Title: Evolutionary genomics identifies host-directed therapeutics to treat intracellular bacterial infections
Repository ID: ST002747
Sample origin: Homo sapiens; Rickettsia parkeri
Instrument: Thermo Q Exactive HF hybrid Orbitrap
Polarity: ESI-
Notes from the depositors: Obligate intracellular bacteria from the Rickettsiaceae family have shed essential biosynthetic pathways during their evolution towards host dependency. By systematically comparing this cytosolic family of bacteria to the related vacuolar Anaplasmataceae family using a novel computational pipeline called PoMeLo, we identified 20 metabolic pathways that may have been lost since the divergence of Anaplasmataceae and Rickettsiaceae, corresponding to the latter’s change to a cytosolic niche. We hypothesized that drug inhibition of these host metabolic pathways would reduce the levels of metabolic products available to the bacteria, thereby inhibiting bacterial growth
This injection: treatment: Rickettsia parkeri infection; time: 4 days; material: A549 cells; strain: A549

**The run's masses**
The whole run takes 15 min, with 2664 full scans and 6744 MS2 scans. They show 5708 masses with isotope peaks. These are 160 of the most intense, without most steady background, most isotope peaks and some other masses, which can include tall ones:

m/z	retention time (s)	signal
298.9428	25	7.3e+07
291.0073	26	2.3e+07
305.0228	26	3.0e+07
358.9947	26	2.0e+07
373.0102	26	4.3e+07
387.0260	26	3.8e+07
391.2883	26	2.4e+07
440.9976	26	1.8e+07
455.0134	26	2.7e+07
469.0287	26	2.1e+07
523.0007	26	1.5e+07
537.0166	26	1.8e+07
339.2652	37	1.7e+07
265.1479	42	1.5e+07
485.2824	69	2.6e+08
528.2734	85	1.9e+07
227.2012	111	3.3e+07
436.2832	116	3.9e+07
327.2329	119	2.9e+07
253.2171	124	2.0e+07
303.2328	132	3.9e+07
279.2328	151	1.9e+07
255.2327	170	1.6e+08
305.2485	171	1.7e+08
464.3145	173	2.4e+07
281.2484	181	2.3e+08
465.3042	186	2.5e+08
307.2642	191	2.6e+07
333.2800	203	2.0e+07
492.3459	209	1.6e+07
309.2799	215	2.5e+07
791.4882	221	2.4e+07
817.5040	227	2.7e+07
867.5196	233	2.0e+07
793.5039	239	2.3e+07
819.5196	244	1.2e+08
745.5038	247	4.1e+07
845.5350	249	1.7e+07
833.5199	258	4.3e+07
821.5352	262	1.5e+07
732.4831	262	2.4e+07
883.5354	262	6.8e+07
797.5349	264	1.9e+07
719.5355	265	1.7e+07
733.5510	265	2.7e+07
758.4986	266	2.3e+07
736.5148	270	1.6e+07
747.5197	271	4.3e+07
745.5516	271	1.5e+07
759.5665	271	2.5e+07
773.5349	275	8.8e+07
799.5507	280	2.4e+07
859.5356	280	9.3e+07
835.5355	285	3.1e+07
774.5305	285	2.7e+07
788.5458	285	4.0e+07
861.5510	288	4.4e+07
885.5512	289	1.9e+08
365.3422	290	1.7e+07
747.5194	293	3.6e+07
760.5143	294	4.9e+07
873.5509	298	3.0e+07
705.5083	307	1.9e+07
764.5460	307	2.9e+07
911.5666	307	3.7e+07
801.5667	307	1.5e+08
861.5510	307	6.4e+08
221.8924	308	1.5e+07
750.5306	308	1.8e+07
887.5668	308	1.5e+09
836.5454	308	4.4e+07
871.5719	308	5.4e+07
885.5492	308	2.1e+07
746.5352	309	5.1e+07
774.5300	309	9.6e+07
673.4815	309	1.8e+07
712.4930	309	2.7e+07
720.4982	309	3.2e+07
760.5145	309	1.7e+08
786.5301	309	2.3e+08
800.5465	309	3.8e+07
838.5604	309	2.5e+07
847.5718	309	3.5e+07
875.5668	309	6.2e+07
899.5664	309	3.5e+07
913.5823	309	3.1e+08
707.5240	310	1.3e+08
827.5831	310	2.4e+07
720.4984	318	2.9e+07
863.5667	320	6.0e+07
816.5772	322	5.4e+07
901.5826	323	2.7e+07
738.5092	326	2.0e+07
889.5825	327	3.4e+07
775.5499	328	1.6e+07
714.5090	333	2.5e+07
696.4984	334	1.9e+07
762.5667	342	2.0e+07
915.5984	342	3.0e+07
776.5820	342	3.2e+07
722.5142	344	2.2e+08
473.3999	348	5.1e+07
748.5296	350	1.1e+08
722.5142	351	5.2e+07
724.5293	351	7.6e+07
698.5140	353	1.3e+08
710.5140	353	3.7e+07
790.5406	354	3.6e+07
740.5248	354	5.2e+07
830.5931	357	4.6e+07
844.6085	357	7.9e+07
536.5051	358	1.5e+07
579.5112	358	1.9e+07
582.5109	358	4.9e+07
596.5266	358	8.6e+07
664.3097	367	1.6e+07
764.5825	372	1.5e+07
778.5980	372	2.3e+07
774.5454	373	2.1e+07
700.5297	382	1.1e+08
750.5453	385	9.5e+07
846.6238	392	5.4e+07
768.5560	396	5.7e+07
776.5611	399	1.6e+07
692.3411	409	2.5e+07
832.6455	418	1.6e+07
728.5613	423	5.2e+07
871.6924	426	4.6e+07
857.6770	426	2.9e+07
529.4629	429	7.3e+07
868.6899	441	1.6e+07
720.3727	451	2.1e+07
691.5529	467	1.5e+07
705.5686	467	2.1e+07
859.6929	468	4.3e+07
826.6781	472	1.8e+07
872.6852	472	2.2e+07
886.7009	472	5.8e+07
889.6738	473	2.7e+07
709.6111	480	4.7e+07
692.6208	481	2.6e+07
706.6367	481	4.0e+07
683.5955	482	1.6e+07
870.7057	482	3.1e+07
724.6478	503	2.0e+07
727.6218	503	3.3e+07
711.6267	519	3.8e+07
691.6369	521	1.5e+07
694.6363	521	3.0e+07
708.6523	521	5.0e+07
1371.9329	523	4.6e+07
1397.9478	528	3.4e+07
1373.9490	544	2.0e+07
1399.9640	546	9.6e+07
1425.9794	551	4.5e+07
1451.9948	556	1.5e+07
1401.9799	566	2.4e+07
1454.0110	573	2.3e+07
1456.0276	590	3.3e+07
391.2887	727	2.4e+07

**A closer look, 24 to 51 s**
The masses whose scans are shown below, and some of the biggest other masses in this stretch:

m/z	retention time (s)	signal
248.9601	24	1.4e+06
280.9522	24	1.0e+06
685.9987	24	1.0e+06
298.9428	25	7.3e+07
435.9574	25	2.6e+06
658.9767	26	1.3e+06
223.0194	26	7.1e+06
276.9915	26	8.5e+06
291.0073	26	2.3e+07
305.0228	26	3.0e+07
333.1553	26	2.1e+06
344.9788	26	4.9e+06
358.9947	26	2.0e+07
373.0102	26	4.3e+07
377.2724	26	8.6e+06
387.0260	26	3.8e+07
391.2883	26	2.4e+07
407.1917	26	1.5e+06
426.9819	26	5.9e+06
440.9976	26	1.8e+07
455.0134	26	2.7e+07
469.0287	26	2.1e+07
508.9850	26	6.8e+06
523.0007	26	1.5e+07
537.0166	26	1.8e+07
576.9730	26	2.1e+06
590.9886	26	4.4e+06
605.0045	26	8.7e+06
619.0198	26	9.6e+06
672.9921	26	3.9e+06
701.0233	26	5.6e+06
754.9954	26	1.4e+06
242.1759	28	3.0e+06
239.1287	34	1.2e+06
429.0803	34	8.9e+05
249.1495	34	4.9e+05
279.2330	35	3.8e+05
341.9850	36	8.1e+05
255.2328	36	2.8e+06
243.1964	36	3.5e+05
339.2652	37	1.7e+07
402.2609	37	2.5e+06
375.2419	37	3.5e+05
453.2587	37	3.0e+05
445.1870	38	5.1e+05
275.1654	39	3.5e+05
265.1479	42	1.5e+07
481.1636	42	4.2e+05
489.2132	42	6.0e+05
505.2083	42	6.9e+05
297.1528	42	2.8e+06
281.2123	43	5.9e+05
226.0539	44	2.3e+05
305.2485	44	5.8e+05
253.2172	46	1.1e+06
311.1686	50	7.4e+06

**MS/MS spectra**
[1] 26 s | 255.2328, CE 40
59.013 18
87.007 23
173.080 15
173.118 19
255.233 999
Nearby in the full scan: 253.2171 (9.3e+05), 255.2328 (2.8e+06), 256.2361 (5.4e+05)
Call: Composition C16H31O2-; not identified further. A better scan would help confirm this.

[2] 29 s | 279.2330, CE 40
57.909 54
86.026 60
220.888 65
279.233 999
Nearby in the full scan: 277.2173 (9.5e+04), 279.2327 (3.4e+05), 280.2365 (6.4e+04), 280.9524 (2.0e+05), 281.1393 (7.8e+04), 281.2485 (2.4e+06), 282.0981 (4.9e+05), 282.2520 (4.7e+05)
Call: Best ion formula, uncertain: C18H31O2-.

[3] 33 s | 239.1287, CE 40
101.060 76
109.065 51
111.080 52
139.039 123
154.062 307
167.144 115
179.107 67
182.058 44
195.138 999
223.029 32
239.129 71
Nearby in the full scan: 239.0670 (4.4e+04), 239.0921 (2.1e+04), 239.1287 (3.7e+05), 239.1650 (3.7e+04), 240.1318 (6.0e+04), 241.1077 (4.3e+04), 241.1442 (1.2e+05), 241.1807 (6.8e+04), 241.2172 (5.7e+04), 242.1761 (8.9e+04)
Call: Ion C13H19O4-, likely [M-H]- of C13H20O4; structure open. A better scan would help confirm this.
Possible structures for C13H20O4 [M-H]- (probability): 0.07 CC(C)CC(=O)C1=C(O)C(CC(C)C)OC1=O; 0.03 2-heptyl-4-methylidene-5-oxooxolane-3-carboxylic acid, C=C1C(=O)OC(CCCCCCC)C1C(=O)O; 0.90 other
Annotated peaks: 239.129: C13H19O4- precursor; 195.138: C12H19O2- loss of CO2; 179.107: C11H15O2- loss of C2H4O2; 167.144: C11H19O- loss of C2O3; 154.062: C8H10O3-•; 111.080: C7H11O- loss of C6H8O3; 109.065: C7H9O- loss of C6H10O3; 101.060: C5H9O2- loss of C8H10O2

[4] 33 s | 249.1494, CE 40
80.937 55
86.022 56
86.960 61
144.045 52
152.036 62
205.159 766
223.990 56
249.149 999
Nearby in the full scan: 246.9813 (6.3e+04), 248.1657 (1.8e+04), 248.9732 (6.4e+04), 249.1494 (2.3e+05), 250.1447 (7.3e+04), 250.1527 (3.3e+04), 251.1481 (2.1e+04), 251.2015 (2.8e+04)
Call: Composition C15H21O3-; not identified further. A better scan would help confirm this.
Annotated peaks: 249.149: C15H21O3- precursor; 205.159: C14H21O- loss of CO2

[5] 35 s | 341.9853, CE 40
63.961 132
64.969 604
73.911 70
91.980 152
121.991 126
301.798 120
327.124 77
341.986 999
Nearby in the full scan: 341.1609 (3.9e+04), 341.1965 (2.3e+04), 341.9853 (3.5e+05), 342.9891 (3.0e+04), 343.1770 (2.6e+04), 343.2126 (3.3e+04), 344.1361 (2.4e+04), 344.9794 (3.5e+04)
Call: Likely inorganic or metal-containing ion.

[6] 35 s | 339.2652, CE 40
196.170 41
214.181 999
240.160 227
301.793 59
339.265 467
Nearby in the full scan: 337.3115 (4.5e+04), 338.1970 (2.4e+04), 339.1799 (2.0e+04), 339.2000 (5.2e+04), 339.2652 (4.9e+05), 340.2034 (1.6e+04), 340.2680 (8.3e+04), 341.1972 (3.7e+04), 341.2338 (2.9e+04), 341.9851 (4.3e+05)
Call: [M-H]- of C19H36N2O3; probably CUDA (internal standard), O=C(O)CCCCCCCCCCCNC(=O)NC1CCCCC1 or a near isomer.
Annotated peaks: 339.265: C19H35N2O3- precursor; 240.160: C13H22NO3- loss of C6H13N; 214.181: C12H24NO2- loss of C7H11NO; 196.170: C12H22NO- loss of C7H13NO2

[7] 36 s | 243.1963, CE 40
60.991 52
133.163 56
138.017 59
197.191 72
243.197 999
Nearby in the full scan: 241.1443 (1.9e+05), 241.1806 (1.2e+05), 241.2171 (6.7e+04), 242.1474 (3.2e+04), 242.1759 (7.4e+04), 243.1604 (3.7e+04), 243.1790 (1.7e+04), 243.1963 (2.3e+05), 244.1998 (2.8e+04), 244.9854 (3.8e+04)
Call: Best ion formula, uncertain: C14H27O3-.

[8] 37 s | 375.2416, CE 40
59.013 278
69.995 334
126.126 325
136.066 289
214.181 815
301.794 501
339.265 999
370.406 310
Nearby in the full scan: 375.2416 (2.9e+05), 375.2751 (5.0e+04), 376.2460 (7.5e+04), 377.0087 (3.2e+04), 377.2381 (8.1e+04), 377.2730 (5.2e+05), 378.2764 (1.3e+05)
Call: Appears at about the same time as scan 6, and the two masses fit one molecule, C19H36N2O3, as [M-H]- there and [M+Cl]- here. Tentatively CUDA (internal standard), O=C(O)CCCCCCCCCCCNC(=O)NC1CCCCC1 or a related isomer (C19H36N2O3, [M+Cl]-). A better scan would help confirm this.
Annotated peaks: 339.265: C19H35N2O3- loss of HCl; 214.181: C12H24NO2- loss of C7H12ClNO

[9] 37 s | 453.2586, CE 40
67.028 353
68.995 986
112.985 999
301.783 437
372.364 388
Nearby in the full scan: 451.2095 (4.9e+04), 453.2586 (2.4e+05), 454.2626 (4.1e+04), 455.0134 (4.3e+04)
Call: Elutes with scan 6, and the two masses fit one molecule, C19H36N2O3, as [M-H]- there and [M+CF3COO]- here. That would make the ion C21H36F3N2O5-.
Annotated peaks: 112.985: C2F3O2-; 68.995: CF3-

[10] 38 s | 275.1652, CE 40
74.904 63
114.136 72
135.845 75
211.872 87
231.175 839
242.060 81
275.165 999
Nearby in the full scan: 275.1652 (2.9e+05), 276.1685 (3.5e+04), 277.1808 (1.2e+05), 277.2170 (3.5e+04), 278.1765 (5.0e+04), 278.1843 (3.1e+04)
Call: Best ion formula, uncertain: C17H23O3-.
Possible structures for C17H24O3 [M-H]- (probability): 0.12 3,5-Di-tert-butyl-4-hydroxycinnamic acid, (E)-, CC(C)(C)c1cc(C=CC(=O)O)cc(C(C)(C)C)c1O; 0.88 other
Annotated peaks: 275.165: C17H23O3- precursor; 231.175: C16H23O- loss of CO2

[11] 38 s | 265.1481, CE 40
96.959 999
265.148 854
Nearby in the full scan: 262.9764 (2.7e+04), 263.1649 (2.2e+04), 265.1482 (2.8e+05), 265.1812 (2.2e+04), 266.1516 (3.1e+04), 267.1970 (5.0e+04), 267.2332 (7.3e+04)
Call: Composition C12H25O4S-; not identified further. A better scan would help confirm this.

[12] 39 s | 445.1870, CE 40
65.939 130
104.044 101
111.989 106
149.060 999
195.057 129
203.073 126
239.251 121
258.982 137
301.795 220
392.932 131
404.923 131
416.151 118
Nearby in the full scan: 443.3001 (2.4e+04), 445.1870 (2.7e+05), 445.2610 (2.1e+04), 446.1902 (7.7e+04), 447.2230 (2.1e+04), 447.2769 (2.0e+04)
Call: Best ion formula, uncertain: C24H29O8-.

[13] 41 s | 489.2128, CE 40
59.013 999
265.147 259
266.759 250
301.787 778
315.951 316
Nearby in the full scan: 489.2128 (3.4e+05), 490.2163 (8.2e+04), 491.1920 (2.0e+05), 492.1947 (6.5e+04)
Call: Best ion formula, uncertain: C26H33O9-. A better scan would help confirm this. Much of the strong signal is not assigned to this ion.

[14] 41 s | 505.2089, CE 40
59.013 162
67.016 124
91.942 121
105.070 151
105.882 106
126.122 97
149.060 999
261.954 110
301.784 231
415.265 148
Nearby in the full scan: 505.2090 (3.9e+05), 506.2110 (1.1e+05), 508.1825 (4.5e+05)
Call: Best ion formula, uncertain: C26H33O10-.
Annotated peaks: 149.060: C9H9O2-; 105.070: C8H9-

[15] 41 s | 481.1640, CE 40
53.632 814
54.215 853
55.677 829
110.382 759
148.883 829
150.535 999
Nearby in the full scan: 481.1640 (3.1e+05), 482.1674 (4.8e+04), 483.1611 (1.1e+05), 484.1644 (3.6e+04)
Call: Best ion formula, uncertain: C24H30ClO8-. This ion alone may not settle the call. Much of the strong signal is not assigned to this ion.

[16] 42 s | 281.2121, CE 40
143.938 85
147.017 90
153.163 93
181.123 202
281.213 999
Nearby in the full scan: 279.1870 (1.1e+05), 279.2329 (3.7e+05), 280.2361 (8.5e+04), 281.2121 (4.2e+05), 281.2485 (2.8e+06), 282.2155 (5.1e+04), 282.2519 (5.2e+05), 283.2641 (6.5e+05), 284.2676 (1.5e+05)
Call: Best ion formula, uncertain: C17H29O3-. A better scan would help confirm this. The spectrum may be mixed.

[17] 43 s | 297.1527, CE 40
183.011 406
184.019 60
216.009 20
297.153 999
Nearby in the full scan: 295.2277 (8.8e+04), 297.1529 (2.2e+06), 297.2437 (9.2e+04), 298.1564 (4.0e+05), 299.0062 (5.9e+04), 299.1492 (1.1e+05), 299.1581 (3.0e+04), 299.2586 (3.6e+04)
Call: Ion C16H25O3S-, likely [M-H]- of C16H26O3S; structure open. Likely class: Benzene and substituted derivatives.
Possible structures for C16H26O3S [M-H]- (probability): 0.19 4-decan-3-ylbenzenesulfonic acid, CCCCCCCC(CC)c1ccc(S(=O)(=O)O)cc1; 0.07 4-decan-2-ylbenzenesulfonic acid, CCCCCCCCC(C)c1ccc(S(=O)(=O)O)cc1; 0.05 4-decylbenzenesulfonic acid, CCCCCCCCCCc1ccc(S(=O)(=O)O)cc1; 0.04 4-decan-5-ylbenzenesulfonic acid, CCCCCC(CCCC)c1ccc(S(=O)(=O)O)cc1; 0.04 C10-LAS, CCCCCCC(CCC)c1ccc(S(=O)(=O)O)cc1; 0.61 other
Annotated peaks: 297.153: C16H25O3S- precursor; 184.019: C8H8O3S-•; 183.011: C8H7O3S- loss of C8H18

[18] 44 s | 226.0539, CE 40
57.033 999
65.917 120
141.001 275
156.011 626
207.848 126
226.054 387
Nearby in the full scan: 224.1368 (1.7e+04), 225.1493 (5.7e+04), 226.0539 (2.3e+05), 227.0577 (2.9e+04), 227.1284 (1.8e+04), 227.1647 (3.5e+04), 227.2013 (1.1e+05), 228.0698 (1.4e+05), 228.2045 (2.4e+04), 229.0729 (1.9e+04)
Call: Composition C10H12NO3S-; not identified further.

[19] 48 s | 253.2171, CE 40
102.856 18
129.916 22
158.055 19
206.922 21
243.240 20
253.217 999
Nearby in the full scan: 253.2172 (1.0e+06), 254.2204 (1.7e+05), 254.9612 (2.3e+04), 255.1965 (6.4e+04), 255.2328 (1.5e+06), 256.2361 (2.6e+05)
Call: Best ion formula, uncertain: C16H29O2-. A better scan would help confirm this.

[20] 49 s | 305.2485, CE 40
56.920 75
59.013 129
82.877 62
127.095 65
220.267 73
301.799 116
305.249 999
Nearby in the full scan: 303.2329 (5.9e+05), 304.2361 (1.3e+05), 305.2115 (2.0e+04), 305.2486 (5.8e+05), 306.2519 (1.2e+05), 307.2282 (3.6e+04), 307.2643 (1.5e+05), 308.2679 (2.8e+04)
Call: Best ion formula, uncertain: C20H33O2-. A better scan would help confirm this.

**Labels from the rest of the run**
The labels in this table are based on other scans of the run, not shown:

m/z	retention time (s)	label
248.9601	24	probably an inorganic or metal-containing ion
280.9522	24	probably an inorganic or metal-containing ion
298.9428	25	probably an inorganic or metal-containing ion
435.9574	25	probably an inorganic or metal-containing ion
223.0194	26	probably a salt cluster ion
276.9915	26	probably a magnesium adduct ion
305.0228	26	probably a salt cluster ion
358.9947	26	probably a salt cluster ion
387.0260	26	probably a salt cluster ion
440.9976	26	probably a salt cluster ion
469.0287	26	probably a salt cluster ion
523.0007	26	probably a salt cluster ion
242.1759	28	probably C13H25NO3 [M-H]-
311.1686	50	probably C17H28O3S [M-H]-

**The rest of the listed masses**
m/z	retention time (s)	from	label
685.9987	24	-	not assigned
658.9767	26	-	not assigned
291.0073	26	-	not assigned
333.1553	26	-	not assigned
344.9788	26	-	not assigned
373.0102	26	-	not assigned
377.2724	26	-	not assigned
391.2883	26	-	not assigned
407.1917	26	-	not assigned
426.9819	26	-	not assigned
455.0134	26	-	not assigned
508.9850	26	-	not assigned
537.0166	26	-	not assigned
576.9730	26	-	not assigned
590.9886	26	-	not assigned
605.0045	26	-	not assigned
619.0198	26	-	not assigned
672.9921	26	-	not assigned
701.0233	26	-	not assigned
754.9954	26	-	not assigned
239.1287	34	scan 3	probably C13H20O4 [M-H]-
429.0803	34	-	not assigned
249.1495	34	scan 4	probably C15H21O3-
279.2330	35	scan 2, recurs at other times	tentatively C18H31O2- (perhaps background, or a peak's tail)
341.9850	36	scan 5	probably an inorganic or metal-containing ion
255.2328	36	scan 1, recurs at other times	probably C16H31O2- (perhaps background, or a peak's tail)
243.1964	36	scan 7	tentatively C14H27O3-
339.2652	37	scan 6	likely CUDA (internal standard) or an isomer, C19H36N2O3 [M-H]-, often an added standard
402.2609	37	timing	probably [M+NO3]- of the molecule that gives 339.2652 (likely CUDA (internal standard) or an isomer), often an added standard
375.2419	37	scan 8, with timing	probably [M+Cl]- of the molecule that gives 339.2652 (likely CUDA (internal standard) or an isomer), often an added standard
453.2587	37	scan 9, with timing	probably [M+CF3COO]- of the molecule that gives 339.2652 (likely CUDA (internal standard) or an isomer), often an added standard
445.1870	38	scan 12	tentatively C24H29O8-
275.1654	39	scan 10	tentatively C17H23O3-
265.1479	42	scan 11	probably C12H25O4S-
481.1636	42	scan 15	tentatively C24H30ClO8- (the spectrum may be mixed)
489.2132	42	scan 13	tentatively C26H33O9- (the spectrum may be mixed)
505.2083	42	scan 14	tentatively C26H33O10-
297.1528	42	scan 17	probably C16H26O3S [M-H]-
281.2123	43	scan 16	tentatively C17H29O3- (the spectrum may be mixed)
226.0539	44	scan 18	probably C10H12NO3S-
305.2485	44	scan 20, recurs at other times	tentatively C20H33O2- (perhaps background, or a peak's tail)
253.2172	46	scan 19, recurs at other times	tentatively C16H29O2- (perhaps background, or a peak's tail)

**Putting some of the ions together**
- At 37 s, 4 masses probably come from one molecule, likely CUDA (internal standard) or an isomer (C19H36N2O3), often an added standard: 339.2652 [M-H]-, 375.2419 [M+Cl]-, 402.2609 [M+NO3]- and 453.2587 [M+CF3COO]-.